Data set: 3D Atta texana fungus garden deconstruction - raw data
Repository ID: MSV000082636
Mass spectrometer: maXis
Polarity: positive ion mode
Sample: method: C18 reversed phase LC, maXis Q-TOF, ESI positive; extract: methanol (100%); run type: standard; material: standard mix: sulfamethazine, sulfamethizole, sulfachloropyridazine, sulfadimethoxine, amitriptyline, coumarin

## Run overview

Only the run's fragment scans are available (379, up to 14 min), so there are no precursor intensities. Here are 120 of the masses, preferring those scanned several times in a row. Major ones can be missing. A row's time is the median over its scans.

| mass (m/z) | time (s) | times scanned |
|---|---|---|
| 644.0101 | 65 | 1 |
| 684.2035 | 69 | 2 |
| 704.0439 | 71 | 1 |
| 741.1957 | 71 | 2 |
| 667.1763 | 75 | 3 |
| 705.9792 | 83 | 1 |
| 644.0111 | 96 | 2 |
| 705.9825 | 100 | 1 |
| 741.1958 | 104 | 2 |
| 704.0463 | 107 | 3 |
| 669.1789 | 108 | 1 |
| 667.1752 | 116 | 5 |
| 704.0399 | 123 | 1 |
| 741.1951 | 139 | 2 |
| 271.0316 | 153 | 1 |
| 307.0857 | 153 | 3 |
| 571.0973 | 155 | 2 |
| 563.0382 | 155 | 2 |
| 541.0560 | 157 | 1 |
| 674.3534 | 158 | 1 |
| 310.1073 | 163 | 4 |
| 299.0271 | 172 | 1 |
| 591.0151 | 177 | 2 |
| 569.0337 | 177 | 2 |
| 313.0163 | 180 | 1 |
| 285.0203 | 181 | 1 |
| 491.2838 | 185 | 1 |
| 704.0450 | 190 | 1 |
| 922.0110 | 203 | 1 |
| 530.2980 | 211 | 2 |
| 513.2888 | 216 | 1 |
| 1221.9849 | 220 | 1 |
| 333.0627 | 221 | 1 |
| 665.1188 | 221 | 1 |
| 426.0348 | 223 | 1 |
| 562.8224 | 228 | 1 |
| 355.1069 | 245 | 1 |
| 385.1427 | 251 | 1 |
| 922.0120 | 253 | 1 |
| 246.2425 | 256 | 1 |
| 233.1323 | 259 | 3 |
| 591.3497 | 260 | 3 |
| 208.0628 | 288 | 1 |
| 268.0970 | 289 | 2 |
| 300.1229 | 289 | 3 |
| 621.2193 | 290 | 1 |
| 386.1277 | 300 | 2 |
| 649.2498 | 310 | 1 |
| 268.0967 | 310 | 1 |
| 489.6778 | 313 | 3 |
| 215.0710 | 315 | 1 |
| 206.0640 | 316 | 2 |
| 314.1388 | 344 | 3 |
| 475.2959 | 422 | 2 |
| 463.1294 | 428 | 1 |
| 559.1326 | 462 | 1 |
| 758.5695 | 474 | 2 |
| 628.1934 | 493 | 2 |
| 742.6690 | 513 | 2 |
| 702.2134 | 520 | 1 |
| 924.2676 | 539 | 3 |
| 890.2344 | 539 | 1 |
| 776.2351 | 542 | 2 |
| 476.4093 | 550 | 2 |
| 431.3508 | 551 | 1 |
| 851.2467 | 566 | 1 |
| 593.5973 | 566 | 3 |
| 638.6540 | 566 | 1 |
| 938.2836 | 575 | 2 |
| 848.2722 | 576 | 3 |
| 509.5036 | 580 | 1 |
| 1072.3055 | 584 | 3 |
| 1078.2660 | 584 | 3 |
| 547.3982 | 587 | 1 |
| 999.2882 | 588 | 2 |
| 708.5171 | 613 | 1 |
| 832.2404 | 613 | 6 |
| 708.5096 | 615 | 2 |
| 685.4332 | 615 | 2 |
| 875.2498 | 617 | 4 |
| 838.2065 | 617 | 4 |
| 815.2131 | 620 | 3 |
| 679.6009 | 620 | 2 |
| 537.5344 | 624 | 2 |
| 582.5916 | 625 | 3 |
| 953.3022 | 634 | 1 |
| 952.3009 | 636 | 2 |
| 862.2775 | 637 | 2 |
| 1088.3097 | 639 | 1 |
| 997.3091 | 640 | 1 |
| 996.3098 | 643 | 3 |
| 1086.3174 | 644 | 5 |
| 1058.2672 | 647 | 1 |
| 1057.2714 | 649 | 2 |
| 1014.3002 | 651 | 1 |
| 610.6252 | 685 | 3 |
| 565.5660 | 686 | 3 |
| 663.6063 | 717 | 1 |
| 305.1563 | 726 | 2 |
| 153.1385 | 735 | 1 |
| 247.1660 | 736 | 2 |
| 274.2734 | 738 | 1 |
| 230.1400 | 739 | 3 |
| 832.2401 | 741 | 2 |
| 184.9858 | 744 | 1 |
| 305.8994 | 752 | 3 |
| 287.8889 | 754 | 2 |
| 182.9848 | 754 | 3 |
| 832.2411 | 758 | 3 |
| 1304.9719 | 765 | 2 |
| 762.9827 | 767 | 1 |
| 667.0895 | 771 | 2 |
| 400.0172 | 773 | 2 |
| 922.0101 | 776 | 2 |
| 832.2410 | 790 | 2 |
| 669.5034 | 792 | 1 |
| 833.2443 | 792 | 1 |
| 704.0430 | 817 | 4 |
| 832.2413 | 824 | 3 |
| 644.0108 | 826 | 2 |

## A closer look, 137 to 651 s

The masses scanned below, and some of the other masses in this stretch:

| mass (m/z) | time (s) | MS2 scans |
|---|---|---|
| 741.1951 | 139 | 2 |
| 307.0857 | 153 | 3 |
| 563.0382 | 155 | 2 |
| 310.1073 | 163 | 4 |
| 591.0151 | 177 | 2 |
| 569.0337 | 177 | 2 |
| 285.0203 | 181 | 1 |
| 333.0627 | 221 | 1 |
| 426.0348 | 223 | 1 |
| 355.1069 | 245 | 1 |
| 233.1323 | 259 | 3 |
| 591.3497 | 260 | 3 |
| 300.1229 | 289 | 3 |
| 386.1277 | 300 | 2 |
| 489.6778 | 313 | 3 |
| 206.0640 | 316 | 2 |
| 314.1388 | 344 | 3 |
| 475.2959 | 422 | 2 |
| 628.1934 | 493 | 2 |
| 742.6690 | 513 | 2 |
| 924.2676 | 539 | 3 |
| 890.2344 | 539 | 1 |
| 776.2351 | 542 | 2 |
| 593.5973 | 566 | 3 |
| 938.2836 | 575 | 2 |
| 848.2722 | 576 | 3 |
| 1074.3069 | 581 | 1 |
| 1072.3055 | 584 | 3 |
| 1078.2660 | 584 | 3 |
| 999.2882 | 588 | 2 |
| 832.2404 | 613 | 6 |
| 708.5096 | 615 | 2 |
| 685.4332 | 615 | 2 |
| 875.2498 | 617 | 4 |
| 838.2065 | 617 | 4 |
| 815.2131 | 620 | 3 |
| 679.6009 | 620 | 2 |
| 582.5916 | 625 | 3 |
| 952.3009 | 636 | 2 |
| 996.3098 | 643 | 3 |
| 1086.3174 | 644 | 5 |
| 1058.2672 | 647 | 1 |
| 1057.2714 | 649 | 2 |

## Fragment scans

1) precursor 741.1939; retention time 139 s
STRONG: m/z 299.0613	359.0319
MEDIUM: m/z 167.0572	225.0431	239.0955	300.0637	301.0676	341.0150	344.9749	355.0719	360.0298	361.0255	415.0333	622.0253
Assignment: Likely siloxane background ion. This scan alone may not settle the call.

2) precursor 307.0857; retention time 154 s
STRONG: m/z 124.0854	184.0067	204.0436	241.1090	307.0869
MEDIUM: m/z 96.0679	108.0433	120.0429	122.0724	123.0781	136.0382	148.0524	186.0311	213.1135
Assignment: [M+H]+ of C13H14N4O3S, probably Cc1cc(C)nc(NS(=O)(=O)c2ccc(NC=O)cc2)n1.
Possible structures for C13H14N4O3S [M+H]+ (probability):
  Cc1cc(C)nc(NS(=O)(=O)c2ccc(NC=O)cc2)n1: 0.71
  other: 0.29
Annotated peaks:
  m/z 307.0869 precursor
  m/z 241.1090 C13H13N4O+
  m/z 213.1135 C12H13N4+
  m/z 204.0436 C6H10N3O3S+
  m/z 186.0311 C11H6O3+•
  m/z 184.0067 C7H6NO3S+ (piece *S(=O)(=O)c1ccc(NC=O)cc1)
  m/z 148.0524 C9H8O2+•
  m/z 123.0781 C6H9N3+•
  m/z 122.0724 C8H10O+•
  m/z 120.0429 C5H4N4+•

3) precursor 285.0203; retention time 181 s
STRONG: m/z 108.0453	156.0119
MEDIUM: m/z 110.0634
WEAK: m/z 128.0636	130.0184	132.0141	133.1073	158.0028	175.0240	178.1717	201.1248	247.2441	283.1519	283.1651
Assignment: [M+H]+ of C10H9ClN4O2S; best candidate, uncertain: Sulfaclozine, Nc1ccc(S(=O)(=O)Nc2cncc(Cl)n2)cc1.
Possible structures for C10H9ClN4O2S [M+H]+ (probability):
  Sulfaclozine, Nc1ccc(S(=O)(=O)Nc2cncc(Cl)n2)cc1: 0.57
  Sulfachloropyridazine, Nc1ccc(S(=O)(=O)Nc2ccc(Cl)nn2)cc1: 0.38
  other: 0.05
Annotated peaks:
  m/z 156.0119 C6H6NO2S+
  m/z 108.0453 C6H6NO+

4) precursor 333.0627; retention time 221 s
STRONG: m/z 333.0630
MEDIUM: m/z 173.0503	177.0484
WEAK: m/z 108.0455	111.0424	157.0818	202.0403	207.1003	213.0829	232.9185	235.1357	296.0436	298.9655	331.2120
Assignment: [M+Na]+ of C12H14N4O4S, probably Sulfadimethoxine, COc1cc(NS(=O)(=O)c2ccc(N)cc2)nc(OC)n1. Another ion of the same compound would help confirm this.
Annotated peaks:
  m/z 333.0630 precursor
  m/z 207.1003 C10H13N3O2+•
  m/z 202.0403 C8H9N3NaS+
  m/z 177.0484 C9H9N2S+

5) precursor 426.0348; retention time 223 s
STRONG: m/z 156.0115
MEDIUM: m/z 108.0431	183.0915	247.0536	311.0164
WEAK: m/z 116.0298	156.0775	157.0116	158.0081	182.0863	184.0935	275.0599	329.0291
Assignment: C15H16N5O4S3+; most likely C15H15N5O4S3 as [M+H]+. No structure assigned.
Possible structures for C15H15N5O4S3 [M+H]+ (probability):
  Cc1nnc(NS(=O)(=O)c2ccc(NS(=O)(=O)c3ccc(N)cc3)cc2)s1 (in silico): 0.23
  other: 0.77
Annotated peaks:
  m/z 311.0164 C12H11N2O4S2+
  m/z 275.0599 C12H11N4O2S+
  m/z 247.0536 C12H11N2O2S+
  m/z 158.0081 C6H8NS2+
  m/z 156.0775 C6H10N3O2+
  m/z 156.0115 C6H6NO2S+
  m/z 108.0431 C4H4N4+•

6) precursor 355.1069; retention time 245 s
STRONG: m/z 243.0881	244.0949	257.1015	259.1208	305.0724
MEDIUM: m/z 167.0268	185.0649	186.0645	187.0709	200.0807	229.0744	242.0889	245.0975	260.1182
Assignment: C14H19N4O5S+; most likely C14H18N4O5S as [M+H]+. No structure assigned.
Annotated peaks:
  m/z 257.1015 C10H15N3O5+•
  m/z 244.0949 C12H12N4O2+•
  m/z 243.0881 C12H11N4O2+
  m/z 242.0889 C10H14N2O5+•
  m/z 229.0744 C8H13N4O2S+
  m/z 200.0807 C11H10N3O+
  m/z 187.0709 C7H11N2O4+
  m/z 167.0268 C7H7N2OS+

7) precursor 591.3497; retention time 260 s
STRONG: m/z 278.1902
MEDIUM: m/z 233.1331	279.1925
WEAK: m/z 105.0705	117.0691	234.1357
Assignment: No confident match or formula.

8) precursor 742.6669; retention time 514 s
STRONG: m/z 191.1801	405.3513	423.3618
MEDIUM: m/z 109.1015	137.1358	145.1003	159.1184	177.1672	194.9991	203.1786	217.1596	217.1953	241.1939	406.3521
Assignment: C48H88NO4+; most likely C48H84O4 as [M+NH4]+. No structure assigned. This scan alone may not settle the call.
Annotated peaks:
  m/z 405.3513 C30H45+
  m/z 241.1939 C18H25+
  m/z 217.1953 C16H25+
  m/z 217.1596 C15H21O+
  m/z 203.1786 C15H23+
  m/z 191.1801 C14H23+
  m/z 145.1003 C11H13+
  m/z 109.1015 C8H13+

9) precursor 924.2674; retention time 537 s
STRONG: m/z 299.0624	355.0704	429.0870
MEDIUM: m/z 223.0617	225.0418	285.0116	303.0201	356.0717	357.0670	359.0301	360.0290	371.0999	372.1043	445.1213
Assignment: Likely siloxane background ion.

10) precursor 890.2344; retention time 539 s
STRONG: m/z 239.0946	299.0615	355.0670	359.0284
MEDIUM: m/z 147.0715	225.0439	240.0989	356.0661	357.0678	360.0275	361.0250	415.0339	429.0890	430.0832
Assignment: Likely siloxane background ion.

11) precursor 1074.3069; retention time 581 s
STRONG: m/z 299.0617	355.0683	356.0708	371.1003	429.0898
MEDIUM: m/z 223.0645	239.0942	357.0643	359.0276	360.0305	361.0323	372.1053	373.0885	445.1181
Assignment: Likely siloxane background ion.

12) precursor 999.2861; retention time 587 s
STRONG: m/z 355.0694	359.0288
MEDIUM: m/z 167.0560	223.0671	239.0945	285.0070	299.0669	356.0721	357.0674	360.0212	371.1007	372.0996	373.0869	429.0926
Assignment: Likely siloxane background ion.

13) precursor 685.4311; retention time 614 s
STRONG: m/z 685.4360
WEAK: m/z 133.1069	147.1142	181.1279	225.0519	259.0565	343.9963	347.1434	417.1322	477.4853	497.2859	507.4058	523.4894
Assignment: Tentative composition C42H63NaO4P+. Another ion of the same compound would help confirm this.

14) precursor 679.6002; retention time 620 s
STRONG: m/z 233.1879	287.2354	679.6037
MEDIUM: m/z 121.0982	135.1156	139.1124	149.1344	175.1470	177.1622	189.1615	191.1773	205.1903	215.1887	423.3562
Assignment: Tentative composition C46H79O3+.

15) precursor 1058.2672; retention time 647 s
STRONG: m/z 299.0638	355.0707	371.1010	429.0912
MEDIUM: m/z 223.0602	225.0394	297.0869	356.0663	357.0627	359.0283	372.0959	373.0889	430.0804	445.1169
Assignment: Likely siloxane background ion.

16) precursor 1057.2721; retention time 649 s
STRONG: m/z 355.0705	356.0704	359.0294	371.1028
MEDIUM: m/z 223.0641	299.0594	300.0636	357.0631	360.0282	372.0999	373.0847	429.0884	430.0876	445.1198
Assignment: Likely siloxane background ion.

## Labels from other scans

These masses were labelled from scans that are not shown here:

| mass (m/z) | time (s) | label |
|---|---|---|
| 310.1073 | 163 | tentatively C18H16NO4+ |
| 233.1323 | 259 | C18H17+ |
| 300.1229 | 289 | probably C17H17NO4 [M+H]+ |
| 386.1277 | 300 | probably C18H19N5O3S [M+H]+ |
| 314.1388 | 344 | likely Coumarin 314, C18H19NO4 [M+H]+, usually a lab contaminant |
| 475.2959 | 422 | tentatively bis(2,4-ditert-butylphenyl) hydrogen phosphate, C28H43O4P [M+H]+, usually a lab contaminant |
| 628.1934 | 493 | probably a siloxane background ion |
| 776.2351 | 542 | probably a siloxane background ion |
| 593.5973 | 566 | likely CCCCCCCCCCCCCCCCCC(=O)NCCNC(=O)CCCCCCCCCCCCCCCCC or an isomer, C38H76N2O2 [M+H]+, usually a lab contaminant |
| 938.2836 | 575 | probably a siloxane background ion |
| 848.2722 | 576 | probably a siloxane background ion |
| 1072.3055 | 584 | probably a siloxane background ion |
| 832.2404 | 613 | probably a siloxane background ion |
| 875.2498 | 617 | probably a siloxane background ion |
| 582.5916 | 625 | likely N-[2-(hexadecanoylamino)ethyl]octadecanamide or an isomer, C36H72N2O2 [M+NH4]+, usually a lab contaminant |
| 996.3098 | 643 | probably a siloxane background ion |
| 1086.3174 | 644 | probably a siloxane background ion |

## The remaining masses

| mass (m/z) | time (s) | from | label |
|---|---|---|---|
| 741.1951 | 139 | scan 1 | probably a siloxane background ion |
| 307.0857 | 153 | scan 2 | likely Cc1cc(C)nc(NS(=O)(=O)c2ccc(NC=O)cc2)n1, C13H14N4O3S [M+H]+ |
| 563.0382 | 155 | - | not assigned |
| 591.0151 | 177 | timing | probably [2M+Na]+ of the molecule that gives 285.0203 (tentatively Sulfaclozine), often an added standard |
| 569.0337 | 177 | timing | probably [2M+H]+ of the molecule that gives 285.0203 (tentatively Sulfaclozine), often an added standard |
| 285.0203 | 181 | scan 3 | tentatively Sulfaclozine, C10H9ClN4O2S [M+H]+, often an added standard |
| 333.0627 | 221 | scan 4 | likely Sulfadimethoxine, C12H14N4O4S [M+Na]+, often an added standard |
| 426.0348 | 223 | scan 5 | probably C15H15N5O4S3 [M+H]+ |
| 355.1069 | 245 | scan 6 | probably C14H18N4O5S [M+H]+ |
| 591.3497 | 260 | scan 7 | not assigned |
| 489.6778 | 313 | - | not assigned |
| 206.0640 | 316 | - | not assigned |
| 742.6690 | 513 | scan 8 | probably C48H84O4 [M+NH4]+ |
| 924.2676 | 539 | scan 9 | probably a siloxane background ion |
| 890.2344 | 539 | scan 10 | probably a siloxane background ion |
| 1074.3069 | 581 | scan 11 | probably a siloxane background ion |
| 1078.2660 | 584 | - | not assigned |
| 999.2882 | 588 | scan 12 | probably a siloxane background ion |
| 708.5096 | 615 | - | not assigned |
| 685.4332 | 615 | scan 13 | tentatively C42H63NaO4P+ |
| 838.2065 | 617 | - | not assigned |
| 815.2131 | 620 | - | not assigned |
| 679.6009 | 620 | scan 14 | tentatively C46H79O3+ |
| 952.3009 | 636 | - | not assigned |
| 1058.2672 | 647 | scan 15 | probably a siloxane background ion |
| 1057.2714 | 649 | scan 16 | probably a siloxane background ion |

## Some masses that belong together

- At 181 s, 3 masses probably come from one molecule, tentatively Sulfaclozine (C10H9ClN4O2S), often an added standard: 285.0203 [M+H]+, 569.0337 [2M+H]+ and 591.0151 [2M+Na]+.